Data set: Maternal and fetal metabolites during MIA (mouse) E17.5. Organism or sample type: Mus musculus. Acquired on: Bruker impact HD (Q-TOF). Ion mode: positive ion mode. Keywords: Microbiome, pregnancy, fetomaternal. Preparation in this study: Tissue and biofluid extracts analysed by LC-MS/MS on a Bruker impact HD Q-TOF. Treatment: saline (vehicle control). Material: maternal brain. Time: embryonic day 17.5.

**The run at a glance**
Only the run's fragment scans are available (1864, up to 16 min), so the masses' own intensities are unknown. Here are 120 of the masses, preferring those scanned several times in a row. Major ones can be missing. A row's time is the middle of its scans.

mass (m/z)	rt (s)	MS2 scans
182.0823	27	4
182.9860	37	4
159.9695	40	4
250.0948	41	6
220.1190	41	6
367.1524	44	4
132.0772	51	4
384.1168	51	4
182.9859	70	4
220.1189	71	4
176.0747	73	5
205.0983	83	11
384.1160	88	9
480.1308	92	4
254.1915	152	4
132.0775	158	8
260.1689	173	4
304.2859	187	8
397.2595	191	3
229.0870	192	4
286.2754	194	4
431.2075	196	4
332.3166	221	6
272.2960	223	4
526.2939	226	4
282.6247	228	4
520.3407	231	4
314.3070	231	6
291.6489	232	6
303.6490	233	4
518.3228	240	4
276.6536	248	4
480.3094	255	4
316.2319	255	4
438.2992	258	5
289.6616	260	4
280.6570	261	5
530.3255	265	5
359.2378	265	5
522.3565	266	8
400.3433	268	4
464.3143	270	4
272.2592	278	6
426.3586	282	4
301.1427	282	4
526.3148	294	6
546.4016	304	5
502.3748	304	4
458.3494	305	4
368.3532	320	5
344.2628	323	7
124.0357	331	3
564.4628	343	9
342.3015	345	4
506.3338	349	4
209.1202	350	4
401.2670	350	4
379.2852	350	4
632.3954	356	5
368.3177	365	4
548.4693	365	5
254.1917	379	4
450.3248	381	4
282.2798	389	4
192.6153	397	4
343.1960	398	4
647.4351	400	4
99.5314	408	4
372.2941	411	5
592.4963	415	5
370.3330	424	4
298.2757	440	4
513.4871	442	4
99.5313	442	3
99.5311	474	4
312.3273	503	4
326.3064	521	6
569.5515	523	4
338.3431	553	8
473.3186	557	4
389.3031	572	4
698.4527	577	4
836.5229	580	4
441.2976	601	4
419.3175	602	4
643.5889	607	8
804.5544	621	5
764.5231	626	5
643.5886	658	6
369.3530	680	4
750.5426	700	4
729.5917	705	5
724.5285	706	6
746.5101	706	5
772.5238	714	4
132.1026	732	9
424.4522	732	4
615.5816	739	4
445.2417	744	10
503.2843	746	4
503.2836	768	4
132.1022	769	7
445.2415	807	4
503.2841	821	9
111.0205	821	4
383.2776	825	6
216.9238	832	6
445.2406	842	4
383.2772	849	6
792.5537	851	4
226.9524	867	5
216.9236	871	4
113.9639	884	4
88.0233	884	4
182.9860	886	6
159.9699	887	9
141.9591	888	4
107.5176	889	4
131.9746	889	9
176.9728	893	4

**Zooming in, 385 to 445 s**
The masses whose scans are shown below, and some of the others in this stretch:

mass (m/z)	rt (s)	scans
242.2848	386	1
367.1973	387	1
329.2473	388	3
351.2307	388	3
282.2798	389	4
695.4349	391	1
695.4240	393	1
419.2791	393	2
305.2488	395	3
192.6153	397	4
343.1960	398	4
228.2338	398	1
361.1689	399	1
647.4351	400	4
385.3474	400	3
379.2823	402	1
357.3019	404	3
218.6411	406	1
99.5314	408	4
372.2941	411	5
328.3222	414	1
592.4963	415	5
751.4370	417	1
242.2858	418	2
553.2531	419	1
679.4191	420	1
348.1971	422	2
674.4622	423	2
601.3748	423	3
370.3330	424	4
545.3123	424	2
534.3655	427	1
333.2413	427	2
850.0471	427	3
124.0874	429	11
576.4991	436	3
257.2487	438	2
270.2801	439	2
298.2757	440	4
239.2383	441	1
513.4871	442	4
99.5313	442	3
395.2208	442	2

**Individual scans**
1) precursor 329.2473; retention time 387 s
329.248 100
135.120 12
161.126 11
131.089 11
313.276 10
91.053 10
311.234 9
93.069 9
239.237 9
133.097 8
The ion is C22H33O2+. This scan alone may not settle the call.

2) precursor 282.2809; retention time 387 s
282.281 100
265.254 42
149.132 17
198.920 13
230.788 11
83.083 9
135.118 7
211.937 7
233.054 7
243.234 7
Best ion formula, uncertain: C18H36NO+.

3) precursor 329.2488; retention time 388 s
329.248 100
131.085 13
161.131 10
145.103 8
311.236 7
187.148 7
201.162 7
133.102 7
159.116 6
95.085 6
Best ion formula, uncertain: C22H33O2+. This scan alone may not settle the call.

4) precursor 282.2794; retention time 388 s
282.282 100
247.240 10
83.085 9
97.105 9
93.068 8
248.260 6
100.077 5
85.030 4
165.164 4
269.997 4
By mass alone: 165.164 C12H21+, 83.085 C6H11+.

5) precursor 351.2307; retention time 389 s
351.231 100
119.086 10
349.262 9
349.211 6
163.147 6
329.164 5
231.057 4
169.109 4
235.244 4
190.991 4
The ion is C22H32NaO2+. Another ion of the same compound would help confirm this.

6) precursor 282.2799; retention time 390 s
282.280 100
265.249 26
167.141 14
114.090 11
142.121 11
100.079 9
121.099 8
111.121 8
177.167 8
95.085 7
The ion is C18H36NO+.

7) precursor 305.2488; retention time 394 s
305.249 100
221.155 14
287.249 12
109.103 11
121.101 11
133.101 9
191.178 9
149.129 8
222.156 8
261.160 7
Best ion formula, uncertain: C20H33O2+.

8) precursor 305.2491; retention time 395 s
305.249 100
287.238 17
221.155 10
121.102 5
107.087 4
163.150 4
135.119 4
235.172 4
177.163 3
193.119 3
The ion is C20H33O2+.

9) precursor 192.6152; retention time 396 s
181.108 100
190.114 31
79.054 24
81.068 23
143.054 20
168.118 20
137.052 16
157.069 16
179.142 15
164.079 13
No annotation.

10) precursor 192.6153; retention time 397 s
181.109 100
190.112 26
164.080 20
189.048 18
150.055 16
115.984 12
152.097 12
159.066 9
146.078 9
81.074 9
Unknown.

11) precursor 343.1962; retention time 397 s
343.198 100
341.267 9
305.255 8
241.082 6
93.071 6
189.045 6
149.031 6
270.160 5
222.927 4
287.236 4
Unassigned.

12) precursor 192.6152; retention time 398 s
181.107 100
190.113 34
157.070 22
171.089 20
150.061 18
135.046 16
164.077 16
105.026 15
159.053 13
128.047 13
Unassigned.

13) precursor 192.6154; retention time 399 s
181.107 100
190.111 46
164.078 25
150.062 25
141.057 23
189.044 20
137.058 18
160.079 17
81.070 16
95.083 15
Not annotated.

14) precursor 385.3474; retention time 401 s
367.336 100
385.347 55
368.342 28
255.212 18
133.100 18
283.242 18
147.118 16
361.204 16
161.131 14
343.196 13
The ion is C27H45O+. (p = 1.00). Class: Steroids and steroid derivatives.
Possible structures (probability): Previtamin D3, CC1=C(C=CC2=CCCC3(C)C2CCC3C(C)CCCC(C)C)CC(O)CC1 as [M+H]+: 0.09; Vitamin D3, C=C1CCC(O)CC1=CC=C1CCCC2(C)C1CCC2C(C)CCCC(C)C as [M+H]+: 0.06; CC(C)CCCC(C)C1CCC2C3CC4OC45CC(O)CCC5(C)C3CCC12C as [M+H-H2O]+: 0.06; something else: 0.79
Fragment ions: 147.118 = C11H15+; 255.212 = C19H27+ (C8H18O lost); 283.242 = C21H31+ (C6H14O lost); 367.336 = C27H43+ (H2O lost); 385.347 = C27H45O+ (precursor)

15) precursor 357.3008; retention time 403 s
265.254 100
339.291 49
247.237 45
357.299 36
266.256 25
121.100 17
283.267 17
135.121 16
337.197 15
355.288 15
A weak lead: MG 18:1, C21H40O4, [M+H]+.

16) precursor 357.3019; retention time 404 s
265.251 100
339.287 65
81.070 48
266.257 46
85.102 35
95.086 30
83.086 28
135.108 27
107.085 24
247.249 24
The ion is C21H41O4+.

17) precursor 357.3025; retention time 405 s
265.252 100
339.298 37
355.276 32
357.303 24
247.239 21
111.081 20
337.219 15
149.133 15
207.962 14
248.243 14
Best ion formula, uncertain: C21H41O4+. Some main peaks are unassigned, so the spectrum may be mixed.

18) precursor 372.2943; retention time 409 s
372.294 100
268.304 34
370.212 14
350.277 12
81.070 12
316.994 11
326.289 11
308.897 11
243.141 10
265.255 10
Best ion formula, uncertain: C21H42NO2S+. This scan alone may not settle the call.

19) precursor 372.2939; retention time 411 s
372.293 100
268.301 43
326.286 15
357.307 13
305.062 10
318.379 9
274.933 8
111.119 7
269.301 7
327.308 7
Best ion formula, uncertain: C21H42NO2S+.

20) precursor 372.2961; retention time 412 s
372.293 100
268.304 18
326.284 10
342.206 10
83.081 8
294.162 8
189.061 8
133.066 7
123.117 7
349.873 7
Best ion formula, uncertain: C21H42NO2S+. This scan alone may not settle the call.

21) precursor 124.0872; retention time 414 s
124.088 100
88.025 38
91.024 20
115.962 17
Best ion formula, uncertain: C6H10N3+.

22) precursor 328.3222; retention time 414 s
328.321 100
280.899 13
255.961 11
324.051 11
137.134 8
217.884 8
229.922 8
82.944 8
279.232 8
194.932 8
Best ion formula, uncertain: C20H42NO2+.

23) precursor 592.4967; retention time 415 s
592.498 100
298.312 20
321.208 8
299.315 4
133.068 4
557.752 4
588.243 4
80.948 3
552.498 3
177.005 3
Candidate ion formulas, none certain: C36H66NO5+, score 0.09.

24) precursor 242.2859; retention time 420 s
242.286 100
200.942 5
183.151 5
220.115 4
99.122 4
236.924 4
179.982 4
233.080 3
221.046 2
Best ion formula, uncertain: C16H36N+. This scan alone may not settle the call.

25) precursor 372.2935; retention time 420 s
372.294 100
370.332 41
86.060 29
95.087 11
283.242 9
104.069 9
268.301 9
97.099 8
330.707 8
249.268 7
Best ion formula, uncertain: C21H42NO2S+. This scan alone may not settle the call.

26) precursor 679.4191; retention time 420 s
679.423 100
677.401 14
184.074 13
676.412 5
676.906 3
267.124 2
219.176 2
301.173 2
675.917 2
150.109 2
Unassigned.

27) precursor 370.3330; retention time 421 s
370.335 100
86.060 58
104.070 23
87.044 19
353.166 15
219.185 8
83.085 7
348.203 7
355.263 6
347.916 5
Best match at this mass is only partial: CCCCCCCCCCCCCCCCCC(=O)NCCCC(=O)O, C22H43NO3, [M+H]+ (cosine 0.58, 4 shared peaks). Candidate ion formulas, none certain: C22H44NO3+, score 0.68. If right, neutral C22H43NO3, [M+H]+. If C22H44NO3+: fragment formulas: 104.070 C4H10NO2+, 87.044 C4H7O2+, 86.060 C4H8NO+, 83.085 C6H11+.

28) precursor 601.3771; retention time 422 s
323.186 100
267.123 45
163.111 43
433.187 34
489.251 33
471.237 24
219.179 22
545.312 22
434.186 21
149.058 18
Best ion formula, uncertain: C35H53O8+. (p = 0.55).
Possible structures for C35H52O8 [M+H]+ (probability): CC(C)(C)c1cc(CCC(=O)OCC(CO)(CO)COC(=O)CCc2cc(C(C)(C)C)c(O)c(C(C)(C)C)c2)ccc1O (in silico): 0.13; something else: 0.87
Fragment ions: 163.111 = C11H15O+; 267.123 = C14H19O5+; 323.186 = C18H27O5+; 433.187 = C23H29O8+ (C12H24 lost); 471.237 = C27H35O7+ (C8H18O lost); 489.251 = C27H37O8+ (C8H16 lost); 545.312 = C31H45O8+ (C4H8 lost)

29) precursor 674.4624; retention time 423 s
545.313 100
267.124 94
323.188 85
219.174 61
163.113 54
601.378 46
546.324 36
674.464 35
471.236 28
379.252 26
Best ion formula, uncertain: C39H64NO8+. This scan alone may not settle the call. (p = 0.84).
Fragment ions: 219.174 = C15H23O+; 267.124 = C14H19O5+; 323.188 = C21H25NO2+•; 379.252 = C25H33NO2+•; 545.313 = C31H45O8+ (C8H19N lost); 674.464 = C39H64NO8+ (precursor)

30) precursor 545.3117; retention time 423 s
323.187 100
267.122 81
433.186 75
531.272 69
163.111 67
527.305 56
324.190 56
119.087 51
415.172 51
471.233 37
Best ion formula, uncertain: C31H45O8+.

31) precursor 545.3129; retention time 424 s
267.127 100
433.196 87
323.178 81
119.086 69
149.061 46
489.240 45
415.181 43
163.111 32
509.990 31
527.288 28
Best ion formula, uncertain: C31H45O8+. This scan alone may not settle the call. Some main peaks are unassigned, so the spectrum may be mixed.

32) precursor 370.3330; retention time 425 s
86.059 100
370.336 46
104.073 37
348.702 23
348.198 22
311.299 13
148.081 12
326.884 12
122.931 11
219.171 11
The ion is C22H44NO3+.

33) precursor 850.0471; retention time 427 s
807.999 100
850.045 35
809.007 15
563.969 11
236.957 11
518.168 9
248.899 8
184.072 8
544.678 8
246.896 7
Precursor loses C3H6 to 807.999.

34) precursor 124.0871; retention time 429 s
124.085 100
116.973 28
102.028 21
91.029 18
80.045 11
The ion is C6H10N3+. This scan alone may not settle the call.

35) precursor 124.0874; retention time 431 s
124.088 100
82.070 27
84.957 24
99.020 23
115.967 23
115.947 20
Best ion formula, uncertain: C6H10N3+.

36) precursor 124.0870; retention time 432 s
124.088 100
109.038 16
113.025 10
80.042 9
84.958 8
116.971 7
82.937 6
Best ion formula, uncertain: C6H10N3+.

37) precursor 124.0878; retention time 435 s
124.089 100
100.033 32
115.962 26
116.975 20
Best ion formula, uncertain: C6H10N3+. This scan alone may not settle the call.

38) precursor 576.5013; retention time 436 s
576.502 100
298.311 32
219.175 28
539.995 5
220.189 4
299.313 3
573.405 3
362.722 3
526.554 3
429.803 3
Best ion formula, uncertain: C36H66NO4+. (p = 0.60).
Fragment ions: 219.175 = C15H23O+; 298.311 = C19H40NO+; 576.502 = C36H66NO4+ (precursor)

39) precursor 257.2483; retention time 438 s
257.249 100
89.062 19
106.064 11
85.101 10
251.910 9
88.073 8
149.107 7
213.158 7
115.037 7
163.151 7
Best ion formula, uncertain: C16H33O2+.

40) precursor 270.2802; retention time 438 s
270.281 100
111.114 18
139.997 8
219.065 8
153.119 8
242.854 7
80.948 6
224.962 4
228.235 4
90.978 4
Best ion formula, uncertain: C17H36NO+. This scan alone may not settle the call.

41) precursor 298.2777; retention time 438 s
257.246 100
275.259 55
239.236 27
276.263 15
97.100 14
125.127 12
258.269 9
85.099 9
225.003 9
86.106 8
No confident match or formula.

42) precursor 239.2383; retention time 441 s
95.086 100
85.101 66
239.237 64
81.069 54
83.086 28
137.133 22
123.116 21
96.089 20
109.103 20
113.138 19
Candidate ion formulas, none certain: C16H31O+, score 0.90. If C16H31O+: assigned product ions: 137.133 C10H17+, 95.086 C7H11+, 85.101 C6H13+, 83.086 C6H11+, 81.069 C6H9+.

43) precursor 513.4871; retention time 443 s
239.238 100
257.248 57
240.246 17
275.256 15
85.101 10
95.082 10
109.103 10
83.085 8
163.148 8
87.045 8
Possibly a dimer of the ion at 257.248. Candidate ion formulas, none certain: C32H65O4+, score 0.33. By mass alone: 163.148 C12H19+, 87.045 C4H7O2+, 85.101 C6H13+, 83.085 C6H11+.

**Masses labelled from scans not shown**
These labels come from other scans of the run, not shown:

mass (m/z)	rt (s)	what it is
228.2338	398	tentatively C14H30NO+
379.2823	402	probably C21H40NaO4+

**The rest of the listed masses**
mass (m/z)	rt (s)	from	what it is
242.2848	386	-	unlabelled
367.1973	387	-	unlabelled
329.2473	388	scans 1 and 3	probably C22H33O2+
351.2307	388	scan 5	probably C22H32NaO2+
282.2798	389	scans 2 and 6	tentatively C18H36NO+
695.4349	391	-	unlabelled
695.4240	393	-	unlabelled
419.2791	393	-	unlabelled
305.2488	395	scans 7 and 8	tentatively C20H33O2+
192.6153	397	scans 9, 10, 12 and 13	unlabelled
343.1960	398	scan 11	unlabelled
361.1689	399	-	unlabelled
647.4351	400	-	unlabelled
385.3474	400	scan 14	C27H45O+
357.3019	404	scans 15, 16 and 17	tentatively MG 18:1, C21H40O4 [M+H]+
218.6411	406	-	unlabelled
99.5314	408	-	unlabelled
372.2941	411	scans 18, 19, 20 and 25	tentatively C21H42NO2S+
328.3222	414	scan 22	tentatively C20H42NO2+
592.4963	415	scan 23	unlabelled
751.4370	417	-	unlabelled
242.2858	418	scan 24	tentatively C16H36N+
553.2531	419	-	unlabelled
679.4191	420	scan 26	unlabelled
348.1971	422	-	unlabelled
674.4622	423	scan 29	tentatively C39H64NO8+
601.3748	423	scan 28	tentatively C35H53O8+
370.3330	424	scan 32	probably C22H44NO3+
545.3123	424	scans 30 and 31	tentatively C31H45O8+
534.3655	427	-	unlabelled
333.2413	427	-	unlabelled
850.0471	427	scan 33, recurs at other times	unlabelled (perhaps background, or a peak's tail)
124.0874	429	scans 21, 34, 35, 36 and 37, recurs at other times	tentatively C6H10N3+ (perhaps background, or a peak's tail)
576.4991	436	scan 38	tentatively C36H66NO4+
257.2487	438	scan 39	tentatively C16H33O2+
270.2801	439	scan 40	tentatively C17H36NO+
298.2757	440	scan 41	unlabelled
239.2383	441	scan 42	unlabelled
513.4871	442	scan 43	unlabelled
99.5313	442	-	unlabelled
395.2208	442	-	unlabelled